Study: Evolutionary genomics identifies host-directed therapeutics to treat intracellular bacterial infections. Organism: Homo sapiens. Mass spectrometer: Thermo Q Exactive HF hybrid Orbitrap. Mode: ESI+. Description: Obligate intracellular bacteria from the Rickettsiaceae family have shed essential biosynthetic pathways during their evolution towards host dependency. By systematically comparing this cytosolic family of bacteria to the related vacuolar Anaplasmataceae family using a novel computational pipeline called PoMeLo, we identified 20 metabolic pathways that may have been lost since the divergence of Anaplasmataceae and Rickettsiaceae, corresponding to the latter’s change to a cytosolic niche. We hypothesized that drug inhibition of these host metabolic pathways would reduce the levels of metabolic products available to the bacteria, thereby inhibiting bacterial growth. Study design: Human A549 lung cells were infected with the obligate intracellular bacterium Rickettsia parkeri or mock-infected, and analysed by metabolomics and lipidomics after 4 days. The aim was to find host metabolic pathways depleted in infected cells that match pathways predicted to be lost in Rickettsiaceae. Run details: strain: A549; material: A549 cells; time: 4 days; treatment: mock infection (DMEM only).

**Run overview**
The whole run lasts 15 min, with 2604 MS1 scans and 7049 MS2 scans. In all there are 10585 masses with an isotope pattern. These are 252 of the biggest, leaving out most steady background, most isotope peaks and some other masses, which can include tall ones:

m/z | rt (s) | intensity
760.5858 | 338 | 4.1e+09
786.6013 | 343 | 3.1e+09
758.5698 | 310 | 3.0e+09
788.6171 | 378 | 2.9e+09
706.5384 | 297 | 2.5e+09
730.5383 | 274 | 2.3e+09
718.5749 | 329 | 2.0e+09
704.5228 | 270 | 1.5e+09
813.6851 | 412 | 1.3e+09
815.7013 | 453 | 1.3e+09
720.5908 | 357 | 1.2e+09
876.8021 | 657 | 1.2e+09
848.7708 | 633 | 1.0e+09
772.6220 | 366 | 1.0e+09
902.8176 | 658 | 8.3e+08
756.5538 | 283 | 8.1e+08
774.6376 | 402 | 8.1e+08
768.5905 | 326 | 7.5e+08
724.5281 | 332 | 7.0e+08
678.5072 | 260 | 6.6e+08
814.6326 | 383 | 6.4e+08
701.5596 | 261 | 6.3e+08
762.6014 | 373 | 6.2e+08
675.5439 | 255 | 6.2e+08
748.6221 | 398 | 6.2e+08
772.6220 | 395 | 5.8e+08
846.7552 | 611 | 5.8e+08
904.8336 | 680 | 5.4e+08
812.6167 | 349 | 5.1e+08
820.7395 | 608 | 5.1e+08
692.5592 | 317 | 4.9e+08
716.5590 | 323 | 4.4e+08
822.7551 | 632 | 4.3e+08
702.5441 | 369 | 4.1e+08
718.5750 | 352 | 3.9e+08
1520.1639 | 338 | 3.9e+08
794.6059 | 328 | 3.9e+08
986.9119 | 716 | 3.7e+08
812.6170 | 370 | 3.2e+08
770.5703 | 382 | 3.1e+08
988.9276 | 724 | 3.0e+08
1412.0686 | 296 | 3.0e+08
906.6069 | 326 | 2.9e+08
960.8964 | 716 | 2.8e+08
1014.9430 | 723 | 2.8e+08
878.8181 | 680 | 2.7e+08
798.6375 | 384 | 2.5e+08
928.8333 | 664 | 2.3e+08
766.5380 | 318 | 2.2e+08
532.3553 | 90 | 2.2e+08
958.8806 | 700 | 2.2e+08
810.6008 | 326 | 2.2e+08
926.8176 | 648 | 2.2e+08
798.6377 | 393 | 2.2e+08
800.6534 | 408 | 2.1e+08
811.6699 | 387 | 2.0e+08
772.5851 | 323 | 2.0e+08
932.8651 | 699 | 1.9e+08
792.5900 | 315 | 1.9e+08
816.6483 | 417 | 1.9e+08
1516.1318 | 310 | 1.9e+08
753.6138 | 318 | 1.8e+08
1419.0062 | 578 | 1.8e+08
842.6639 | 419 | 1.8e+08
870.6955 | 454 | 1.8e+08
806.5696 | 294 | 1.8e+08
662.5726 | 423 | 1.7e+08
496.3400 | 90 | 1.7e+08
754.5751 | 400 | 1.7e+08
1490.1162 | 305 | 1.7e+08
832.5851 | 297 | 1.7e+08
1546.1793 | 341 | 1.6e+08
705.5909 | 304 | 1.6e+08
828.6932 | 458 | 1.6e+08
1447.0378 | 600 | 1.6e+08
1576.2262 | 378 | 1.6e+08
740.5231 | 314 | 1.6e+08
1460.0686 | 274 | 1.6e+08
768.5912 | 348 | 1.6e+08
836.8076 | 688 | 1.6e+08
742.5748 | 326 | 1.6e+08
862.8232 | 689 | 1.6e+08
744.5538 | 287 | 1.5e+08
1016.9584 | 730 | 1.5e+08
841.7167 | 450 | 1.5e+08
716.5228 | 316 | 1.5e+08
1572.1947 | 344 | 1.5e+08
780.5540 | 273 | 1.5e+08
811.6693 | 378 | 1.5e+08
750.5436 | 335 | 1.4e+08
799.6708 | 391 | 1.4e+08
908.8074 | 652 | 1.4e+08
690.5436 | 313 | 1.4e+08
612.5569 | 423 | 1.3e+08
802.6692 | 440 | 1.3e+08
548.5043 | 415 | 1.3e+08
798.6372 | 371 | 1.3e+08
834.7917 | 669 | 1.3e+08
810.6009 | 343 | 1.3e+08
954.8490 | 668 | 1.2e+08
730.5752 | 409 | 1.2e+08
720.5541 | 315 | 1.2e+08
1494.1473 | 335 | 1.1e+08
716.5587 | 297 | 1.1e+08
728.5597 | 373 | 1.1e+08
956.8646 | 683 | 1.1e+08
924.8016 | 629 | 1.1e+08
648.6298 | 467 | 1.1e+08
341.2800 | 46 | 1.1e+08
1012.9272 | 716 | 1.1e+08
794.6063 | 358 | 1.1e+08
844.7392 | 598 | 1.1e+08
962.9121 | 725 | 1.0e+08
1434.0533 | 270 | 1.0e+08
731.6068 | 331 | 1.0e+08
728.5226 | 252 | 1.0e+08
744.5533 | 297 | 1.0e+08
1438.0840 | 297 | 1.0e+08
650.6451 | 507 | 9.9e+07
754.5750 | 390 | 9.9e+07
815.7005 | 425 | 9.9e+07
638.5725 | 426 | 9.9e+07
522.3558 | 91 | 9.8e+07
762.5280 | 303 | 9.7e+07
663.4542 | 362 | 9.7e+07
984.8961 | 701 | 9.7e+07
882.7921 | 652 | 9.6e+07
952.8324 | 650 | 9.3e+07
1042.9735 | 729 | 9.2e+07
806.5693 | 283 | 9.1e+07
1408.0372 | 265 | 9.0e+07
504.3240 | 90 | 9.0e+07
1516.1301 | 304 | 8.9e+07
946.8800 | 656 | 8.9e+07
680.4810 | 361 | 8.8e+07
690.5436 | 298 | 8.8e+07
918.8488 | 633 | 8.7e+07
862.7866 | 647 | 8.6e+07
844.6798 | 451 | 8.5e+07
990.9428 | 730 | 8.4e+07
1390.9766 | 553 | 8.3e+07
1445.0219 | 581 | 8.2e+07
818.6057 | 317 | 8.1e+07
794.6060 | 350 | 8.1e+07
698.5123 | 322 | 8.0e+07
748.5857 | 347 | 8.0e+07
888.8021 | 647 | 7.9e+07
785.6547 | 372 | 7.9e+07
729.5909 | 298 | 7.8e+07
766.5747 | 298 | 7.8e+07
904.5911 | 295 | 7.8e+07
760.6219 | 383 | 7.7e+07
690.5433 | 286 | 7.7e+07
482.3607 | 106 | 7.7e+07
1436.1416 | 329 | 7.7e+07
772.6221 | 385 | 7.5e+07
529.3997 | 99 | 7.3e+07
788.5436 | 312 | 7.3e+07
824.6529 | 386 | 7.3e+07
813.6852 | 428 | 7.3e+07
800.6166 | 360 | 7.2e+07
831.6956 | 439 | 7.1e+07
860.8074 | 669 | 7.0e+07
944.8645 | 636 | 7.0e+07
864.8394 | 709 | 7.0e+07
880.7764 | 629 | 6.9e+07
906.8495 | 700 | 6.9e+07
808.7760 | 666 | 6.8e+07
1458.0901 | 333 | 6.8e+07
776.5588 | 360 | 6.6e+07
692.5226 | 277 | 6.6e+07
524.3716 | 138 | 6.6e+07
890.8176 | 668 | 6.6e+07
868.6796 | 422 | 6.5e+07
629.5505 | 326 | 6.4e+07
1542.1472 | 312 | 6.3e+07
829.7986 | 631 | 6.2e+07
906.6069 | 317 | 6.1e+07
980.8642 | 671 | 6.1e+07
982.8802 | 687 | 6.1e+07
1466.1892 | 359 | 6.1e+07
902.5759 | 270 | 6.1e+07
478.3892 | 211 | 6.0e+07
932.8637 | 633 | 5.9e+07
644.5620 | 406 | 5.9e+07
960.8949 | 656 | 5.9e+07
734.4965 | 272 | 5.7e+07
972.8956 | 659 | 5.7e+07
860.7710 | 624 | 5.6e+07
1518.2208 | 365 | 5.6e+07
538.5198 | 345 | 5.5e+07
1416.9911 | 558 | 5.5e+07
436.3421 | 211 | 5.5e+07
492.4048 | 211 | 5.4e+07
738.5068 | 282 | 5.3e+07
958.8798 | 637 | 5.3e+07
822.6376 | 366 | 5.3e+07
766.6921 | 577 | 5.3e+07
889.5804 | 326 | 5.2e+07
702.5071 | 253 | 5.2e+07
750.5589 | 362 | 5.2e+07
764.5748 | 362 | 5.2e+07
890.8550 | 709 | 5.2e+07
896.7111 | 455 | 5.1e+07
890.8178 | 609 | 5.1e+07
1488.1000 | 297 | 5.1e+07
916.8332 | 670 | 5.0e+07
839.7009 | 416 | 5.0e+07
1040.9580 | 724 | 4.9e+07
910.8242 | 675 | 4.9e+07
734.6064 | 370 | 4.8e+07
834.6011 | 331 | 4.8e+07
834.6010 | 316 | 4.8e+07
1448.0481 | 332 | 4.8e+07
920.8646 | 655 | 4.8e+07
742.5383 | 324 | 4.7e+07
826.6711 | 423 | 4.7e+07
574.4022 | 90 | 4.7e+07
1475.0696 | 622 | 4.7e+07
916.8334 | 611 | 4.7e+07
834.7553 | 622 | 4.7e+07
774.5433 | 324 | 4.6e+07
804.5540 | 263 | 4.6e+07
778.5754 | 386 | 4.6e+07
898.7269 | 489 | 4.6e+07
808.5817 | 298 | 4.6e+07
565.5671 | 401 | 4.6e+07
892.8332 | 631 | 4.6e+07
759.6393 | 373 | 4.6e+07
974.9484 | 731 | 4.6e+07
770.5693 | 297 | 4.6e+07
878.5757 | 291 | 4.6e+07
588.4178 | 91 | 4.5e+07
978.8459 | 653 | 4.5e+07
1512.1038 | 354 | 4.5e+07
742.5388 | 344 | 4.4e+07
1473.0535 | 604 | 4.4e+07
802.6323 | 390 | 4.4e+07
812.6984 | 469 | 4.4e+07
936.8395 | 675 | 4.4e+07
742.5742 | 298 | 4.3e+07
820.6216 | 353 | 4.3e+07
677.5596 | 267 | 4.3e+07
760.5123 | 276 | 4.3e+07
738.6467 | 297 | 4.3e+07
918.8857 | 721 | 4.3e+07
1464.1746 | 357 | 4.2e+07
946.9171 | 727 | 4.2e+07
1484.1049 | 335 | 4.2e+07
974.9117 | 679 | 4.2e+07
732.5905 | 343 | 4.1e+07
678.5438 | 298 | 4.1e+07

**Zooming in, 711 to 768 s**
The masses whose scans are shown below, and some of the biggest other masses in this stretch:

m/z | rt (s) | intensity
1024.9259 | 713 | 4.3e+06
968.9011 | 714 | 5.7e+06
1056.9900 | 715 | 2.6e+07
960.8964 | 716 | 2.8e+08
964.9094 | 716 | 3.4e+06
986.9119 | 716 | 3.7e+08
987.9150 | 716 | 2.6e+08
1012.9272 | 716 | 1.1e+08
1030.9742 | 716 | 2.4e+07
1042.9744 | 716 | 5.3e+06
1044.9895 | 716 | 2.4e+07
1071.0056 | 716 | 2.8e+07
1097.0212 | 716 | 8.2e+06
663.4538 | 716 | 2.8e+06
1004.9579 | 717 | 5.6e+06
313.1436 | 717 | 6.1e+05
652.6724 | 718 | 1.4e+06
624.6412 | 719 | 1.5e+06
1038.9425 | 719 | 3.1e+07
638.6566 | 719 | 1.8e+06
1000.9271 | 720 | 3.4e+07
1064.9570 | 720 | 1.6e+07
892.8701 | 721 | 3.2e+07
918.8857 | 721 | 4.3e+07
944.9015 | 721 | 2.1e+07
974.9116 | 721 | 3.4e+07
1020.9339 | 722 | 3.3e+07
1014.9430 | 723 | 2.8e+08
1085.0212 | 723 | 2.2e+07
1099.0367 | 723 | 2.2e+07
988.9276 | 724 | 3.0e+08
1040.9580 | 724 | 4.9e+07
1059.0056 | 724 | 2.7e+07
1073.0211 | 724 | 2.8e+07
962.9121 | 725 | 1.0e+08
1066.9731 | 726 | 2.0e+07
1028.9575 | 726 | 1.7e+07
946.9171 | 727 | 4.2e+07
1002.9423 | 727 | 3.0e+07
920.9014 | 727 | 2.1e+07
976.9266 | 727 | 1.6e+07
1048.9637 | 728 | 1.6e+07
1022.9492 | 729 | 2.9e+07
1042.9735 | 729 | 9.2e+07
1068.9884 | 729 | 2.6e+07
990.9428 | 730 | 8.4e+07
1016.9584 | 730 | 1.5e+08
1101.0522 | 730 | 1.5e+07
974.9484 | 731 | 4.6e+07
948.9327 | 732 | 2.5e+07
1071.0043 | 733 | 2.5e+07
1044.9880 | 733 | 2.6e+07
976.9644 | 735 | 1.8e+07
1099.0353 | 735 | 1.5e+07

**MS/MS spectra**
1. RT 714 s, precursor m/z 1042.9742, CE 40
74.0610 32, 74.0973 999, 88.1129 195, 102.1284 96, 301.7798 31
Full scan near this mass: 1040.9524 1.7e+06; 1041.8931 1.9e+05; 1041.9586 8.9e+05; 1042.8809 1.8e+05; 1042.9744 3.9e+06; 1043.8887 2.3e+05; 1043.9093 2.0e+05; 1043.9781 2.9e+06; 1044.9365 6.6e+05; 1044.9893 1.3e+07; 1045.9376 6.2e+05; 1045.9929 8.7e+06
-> Best ion formula, uncertain: C67H128NO6+.

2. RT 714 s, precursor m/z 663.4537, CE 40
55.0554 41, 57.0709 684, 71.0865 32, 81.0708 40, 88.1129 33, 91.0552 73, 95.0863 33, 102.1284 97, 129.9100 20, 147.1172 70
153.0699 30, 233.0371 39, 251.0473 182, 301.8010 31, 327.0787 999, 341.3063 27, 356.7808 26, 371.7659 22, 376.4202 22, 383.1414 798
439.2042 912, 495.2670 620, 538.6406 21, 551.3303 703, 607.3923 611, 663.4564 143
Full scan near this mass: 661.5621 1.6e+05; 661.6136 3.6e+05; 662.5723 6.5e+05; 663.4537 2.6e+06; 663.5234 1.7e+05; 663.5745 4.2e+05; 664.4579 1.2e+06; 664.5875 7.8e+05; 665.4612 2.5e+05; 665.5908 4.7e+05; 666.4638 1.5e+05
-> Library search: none. Formula candidates: C44H59N2O3+ 0.09. Fragments with one fitting formula: 102.1284 C6H16N+, 91.0552 C7H7+.

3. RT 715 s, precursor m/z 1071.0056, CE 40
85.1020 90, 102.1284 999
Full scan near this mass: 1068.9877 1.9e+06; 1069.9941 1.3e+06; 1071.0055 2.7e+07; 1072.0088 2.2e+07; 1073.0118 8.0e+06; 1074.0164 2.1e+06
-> Best ion formula, uncertain: C69H132NO6+.

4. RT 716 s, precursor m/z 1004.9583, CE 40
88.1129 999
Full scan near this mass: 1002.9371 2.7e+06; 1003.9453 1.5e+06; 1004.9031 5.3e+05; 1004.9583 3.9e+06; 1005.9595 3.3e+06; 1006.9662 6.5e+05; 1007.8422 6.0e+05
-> Best ion formula, uncertain: C64H126NO6+.

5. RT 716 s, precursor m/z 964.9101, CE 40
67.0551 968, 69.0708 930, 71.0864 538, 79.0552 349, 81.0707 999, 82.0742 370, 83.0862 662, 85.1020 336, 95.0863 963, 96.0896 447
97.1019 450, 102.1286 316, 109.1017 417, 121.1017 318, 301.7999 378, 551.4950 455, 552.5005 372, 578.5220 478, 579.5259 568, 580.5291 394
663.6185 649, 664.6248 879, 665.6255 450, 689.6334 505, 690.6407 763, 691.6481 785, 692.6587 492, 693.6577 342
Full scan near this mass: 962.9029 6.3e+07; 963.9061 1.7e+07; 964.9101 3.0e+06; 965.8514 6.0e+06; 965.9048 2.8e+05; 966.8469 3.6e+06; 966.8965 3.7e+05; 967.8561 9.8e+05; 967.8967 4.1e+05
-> Best ion formula, uncertain: C61H120NO6+. What was isolated is the M+2 isotope of that ion.

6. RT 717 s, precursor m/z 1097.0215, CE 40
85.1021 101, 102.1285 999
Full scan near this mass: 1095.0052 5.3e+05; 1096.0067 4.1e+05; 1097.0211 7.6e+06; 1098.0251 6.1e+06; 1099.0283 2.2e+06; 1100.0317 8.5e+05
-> Best ion formula, uncertain: C71H134NO6+.

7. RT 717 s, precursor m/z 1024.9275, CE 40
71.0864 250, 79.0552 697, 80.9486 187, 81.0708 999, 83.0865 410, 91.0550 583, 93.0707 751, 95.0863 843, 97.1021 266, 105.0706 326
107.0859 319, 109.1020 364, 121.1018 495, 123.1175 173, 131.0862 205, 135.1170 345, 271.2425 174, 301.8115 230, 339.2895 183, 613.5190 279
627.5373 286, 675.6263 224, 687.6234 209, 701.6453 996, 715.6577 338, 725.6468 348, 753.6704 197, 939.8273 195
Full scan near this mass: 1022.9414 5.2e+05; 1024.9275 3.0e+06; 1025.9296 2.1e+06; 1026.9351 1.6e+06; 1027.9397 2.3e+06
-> Assigned ions: 95.0863 C7H11+, 93.0707 C7H9+, 81.0708 C6H9+, 79.0552 C6H7+. C66H122NO6+; most likely C66H118O6 as [M+NH4]+. No structure assigned.

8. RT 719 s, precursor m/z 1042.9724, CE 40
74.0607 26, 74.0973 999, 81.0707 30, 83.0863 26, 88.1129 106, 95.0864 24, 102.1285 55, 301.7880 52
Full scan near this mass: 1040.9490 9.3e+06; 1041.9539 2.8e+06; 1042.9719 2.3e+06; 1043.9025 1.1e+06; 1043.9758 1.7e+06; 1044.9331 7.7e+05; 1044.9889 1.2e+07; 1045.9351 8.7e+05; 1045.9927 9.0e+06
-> Best ion formula, uncertain: C67H128NO6+. Class: Glycerolipids.

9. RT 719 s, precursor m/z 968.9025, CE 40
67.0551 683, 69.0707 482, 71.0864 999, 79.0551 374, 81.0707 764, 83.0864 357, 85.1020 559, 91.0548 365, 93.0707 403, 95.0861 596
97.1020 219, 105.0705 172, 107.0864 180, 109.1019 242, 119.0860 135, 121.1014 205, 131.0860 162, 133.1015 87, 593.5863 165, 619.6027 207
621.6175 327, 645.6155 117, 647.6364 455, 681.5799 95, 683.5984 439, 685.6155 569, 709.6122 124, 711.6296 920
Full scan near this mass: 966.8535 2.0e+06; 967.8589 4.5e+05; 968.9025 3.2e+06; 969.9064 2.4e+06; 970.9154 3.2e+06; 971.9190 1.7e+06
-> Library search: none. No confident formula. Fragments with one fitting formula: 95.0861 C7H11+, 85.1020 C6H13+, 81.0707 C6H9+, 71.0864 C5H11+, 67.0551 C5H7+.

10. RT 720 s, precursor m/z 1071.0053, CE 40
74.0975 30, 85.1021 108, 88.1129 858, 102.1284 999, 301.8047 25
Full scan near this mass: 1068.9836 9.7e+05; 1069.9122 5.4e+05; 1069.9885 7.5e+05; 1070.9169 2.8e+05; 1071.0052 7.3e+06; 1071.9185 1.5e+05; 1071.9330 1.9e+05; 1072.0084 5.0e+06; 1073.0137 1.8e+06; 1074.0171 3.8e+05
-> Best ion formula, uncertain: C69H132NO6+.

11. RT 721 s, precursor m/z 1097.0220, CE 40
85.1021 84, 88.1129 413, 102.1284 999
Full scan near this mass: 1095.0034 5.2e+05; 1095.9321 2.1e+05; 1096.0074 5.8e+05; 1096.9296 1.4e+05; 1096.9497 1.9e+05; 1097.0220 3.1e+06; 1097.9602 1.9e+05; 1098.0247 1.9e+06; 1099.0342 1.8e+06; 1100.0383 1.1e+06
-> Best ion formula, uncertain: C71H134NO6+.

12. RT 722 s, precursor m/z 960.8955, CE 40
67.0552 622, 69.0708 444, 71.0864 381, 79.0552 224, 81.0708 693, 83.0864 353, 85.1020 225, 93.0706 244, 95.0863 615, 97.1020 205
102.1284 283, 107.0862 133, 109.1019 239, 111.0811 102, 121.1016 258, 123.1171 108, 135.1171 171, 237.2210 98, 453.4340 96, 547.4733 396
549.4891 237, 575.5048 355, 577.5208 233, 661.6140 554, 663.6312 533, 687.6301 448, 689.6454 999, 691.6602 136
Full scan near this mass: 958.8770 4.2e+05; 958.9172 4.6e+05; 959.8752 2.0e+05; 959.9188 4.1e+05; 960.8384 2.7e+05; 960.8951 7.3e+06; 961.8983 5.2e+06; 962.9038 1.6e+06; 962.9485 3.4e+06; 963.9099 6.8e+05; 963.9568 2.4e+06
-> Peaks explained: 663.6312 C43H83O4+, 95.0863 C7H11+, 81.0708 C6H9+, 71.0864 C5H11+, 69.0708 C5H9+, 67.0552 C5H7+. Ion formula C61H118NO6+; adduct and structure open. Class: Glycerolipids.

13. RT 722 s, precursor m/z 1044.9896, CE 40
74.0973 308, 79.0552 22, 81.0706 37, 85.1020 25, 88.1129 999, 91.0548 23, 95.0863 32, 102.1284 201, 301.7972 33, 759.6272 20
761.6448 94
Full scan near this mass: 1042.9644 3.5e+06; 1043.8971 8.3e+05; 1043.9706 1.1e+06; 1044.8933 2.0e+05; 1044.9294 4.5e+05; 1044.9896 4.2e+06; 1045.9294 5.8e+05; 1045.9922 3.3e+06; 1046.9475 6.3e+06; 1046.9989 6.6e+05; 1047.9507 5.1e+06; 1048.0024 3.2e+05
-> Best ion formula, uncertain: C67H130NO6+. This scan alone may not settle the call.

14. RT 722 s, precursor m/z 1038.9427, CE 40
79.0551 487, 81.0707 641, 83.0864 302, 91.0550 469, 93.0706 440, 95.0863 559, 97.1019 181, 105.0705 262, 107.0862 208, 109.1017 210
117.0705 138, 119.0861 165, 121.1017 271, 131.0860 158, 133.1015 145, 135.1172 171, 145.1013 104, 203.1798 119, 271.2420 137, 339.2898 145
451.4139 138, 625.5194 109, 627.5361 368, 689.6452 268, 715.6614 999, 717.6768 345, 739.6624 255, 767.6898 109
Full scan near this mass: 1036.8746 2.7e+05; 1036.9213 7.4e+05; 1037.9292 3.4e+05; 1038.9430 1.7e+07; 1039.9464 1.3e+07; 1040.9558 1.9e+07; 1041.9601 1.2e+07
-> Ion formula C67H124NO6+; adduct and structure open. Class: Glycerolipids.

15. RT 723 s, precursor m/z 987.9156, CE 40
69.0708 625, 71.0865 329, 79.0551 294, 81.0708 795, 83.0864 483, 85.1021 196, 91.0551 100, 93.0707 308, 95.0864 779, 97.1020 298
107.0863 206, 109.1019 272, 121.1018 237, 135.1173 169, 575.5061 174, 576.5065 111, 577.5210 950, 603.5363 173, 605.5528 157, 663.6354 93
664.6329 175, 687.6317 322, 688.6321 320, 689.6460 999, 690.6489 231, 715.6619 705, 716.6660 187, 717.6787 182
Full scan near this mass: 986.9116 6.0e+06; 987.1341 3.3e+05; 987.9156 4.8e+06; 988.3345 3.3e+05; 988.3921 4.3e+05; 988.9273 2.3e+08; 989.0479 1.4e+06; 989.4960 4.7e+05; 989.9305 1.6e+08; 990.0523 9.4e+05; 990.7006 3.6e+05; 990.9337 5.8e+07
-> Ion formula C63H120NO6+; adduct and structure open. Class: Glycerolipids. What was isolated is the M+1 isotope of that ion.

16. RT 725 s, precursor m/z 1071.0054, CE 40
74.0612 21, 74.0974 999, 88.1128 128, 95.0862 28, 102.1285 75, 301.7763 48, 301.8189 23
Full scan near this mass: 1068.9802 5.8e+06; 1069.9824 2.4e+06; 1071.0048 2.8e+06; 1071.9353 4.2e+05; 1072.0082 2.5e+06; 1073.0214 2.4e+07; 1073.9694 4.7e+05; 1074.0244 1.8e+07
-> Best ion formula, uncertain: C69H132NO6+. This scan alone may not settle the call.

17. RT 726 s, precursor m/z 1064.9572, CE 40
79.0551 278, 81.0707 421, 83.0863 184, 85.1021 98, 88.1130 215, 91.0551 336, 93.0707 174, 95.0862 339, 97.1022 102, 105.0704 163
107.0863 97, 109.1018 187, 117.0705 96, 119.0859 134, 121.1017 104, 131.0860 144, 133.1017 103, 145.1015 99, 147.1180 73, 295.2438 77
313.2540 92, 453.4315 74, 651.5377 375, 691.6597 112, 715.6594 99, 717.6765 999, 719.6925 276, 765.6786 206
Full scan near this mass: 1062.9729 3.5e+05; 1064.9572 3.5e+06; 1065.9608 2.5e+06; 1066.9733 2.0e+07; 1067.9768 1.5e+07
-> Best ion formula, uncertain: C69H126NO6+. This scan alone may not settle the call.

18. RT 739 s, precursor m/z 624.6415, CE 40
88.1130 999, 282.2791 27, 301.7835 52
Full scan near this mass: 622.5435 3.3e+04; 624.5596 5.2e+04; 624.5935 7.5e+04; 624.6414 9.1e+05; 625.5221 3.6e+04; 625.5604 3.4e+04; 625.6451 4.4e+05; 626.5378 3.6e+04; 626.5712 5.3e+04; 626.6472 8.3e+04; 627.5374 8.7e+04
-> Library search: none. Formula candidates: C39H82N3O2+ 0.26. Fragments with one fitting formula: 88.1130 C5H14N+.

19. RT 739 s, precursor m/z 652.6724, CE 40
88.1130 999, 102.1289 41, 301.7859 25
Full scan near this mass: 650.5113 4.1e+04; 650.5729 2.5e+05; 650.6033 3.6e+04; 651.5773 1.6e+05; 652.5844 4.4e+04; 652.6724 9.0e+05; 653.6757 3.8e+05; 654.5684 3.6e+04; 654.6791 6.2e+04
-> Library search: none. Formula candidates: C41H86N3O2+ 0.46. Fragments with one fitting formula: 88.1130 C5H14N+.

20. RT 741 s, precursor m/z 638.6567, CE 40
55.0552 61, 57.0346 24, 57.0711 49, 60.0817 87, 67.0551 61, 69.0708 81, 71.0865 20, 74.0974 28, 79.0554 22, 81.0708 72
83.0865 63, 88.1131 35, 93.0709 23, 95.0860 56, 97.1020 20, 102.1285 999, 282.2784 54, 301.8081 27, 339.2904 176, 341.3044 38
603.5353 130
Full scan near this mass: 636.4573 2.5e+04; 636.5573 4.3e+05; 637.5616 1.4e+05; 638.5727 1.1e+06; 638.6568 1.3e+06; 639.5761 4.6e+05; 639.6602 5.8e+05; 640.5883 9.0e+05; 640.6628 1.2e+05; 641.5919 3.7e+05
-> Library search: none. Formula candidates: C40H84N3O2+ 0.27. Fragments with one fitting formula: 102.1285 C6H16N+, 83.0865 C6H11+, 81.0708 C6H9+, 69.0708 C5H9+, 60.0817 C3H10N+.

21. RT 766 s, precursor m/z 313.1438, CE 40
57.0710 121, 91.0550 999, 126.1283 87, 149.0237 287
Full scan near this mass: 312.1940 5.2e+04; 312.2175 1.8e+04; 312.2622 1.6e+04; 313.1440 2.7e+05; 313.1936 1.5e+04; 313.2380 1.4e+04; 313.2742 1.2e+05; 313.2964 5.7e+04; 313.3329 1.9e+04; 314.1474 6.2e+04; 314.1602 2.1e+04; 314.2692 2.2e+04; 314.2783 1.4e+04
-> Fragment formulas: 149.0237 C8H5O3+, 91.0550 C7H7+, 57.0710 C4H9+. [M+H]+ of C19H20O4: Benzyl butyl phthalate, CCCCOC(=O)c1ccccc1C(=O)OCc1ccccc1, or an isomer much like it.
Possible structures for C19H20O4 [M+H]+ (probability):
- Benzyl butyl phthalate, CCCCOC(=O)c1ccccc1C(=O)OCc1ccccc1, p=0.47
- other, p=0.53

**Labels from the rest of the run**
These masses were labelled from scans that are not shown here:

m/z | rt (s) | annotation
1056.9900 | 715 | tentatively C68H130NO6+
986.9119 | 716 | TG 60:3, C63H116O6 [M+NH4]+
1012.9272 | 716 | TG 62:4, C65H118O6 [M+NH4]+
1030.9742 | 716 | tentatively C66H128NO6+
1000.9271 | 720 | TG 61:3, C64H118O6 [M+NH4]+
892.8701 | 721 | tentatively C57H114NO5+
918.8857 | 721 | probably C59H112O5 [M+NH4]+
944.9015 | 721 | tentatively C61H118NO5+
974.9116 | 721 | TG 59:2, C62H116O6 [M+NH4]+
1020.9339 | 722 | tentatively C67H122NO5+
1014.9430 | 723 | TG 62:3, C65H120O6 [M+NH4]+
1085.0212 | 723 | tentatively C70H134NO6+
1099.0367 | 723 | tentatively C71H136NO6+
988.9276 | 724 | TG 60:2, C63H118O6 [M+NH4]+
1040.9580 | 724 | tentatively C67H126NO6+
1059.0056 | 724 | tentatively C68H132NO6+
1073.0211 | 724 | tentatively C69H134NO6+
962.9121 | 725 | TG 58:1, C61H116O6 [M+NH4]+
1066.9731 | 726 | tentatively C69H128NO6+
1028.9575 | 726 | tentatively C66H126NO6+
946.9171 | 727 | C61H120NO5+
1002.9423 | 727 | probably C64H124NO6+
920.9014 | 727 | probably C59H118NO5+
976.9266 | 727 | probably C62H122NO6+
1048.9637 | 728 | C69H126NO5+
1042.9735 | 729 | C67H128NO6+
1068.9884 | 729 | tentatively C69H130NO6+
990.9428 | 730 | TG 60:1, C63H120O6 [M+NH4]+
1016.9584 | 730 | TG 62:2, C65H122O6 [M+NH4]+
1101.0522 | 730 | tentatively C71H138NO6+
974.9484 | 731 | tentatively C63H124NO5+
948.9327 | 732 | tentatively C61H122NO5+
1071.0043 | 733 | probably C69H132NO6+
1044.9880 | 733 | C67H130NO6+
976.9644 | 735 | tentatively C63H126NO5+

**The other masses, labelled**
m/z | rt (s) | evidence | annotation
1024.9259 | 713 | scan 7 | probably C66H118O6 [M+NH4]+
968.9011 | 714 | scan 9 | unassigned
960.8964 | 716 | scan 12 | C61H118NO6+
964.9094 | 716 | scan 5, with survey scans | probably an isotope peak of 960.8964
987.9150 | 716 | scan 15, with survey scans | probably an isotope peak of 986.9119
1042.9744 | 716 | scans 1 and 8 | tentatively C67H128NO6+
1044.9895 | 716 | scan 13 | tentatively C67H130NO6+
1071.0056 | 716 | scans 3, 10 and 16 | tentatively C69H132NO6+
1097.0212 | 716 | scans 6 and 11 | tentatively C71H134NO6+
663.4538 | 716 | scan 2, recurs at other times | unassigned (perhaps background, or a peak's tail)
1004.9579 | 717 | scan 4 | tentatively C64H126NO6+
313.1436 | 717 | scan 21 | Benzyl butyl phthalate or an isomer, C19H20O4 [M+H]+, usually a lab contaminant
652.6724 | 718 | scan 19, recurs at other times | unassigned (perhaps background, or a peak's tail)
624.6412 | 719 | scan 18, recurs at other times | unassigned (perhaps background, or a peak's tail)
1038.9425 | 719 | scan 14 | C67H124NO6+
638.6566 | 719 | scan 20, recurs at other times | unassigned (perhaps background, or a peak's tail)
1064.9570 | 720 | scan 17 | tentatively C69H126NO6+
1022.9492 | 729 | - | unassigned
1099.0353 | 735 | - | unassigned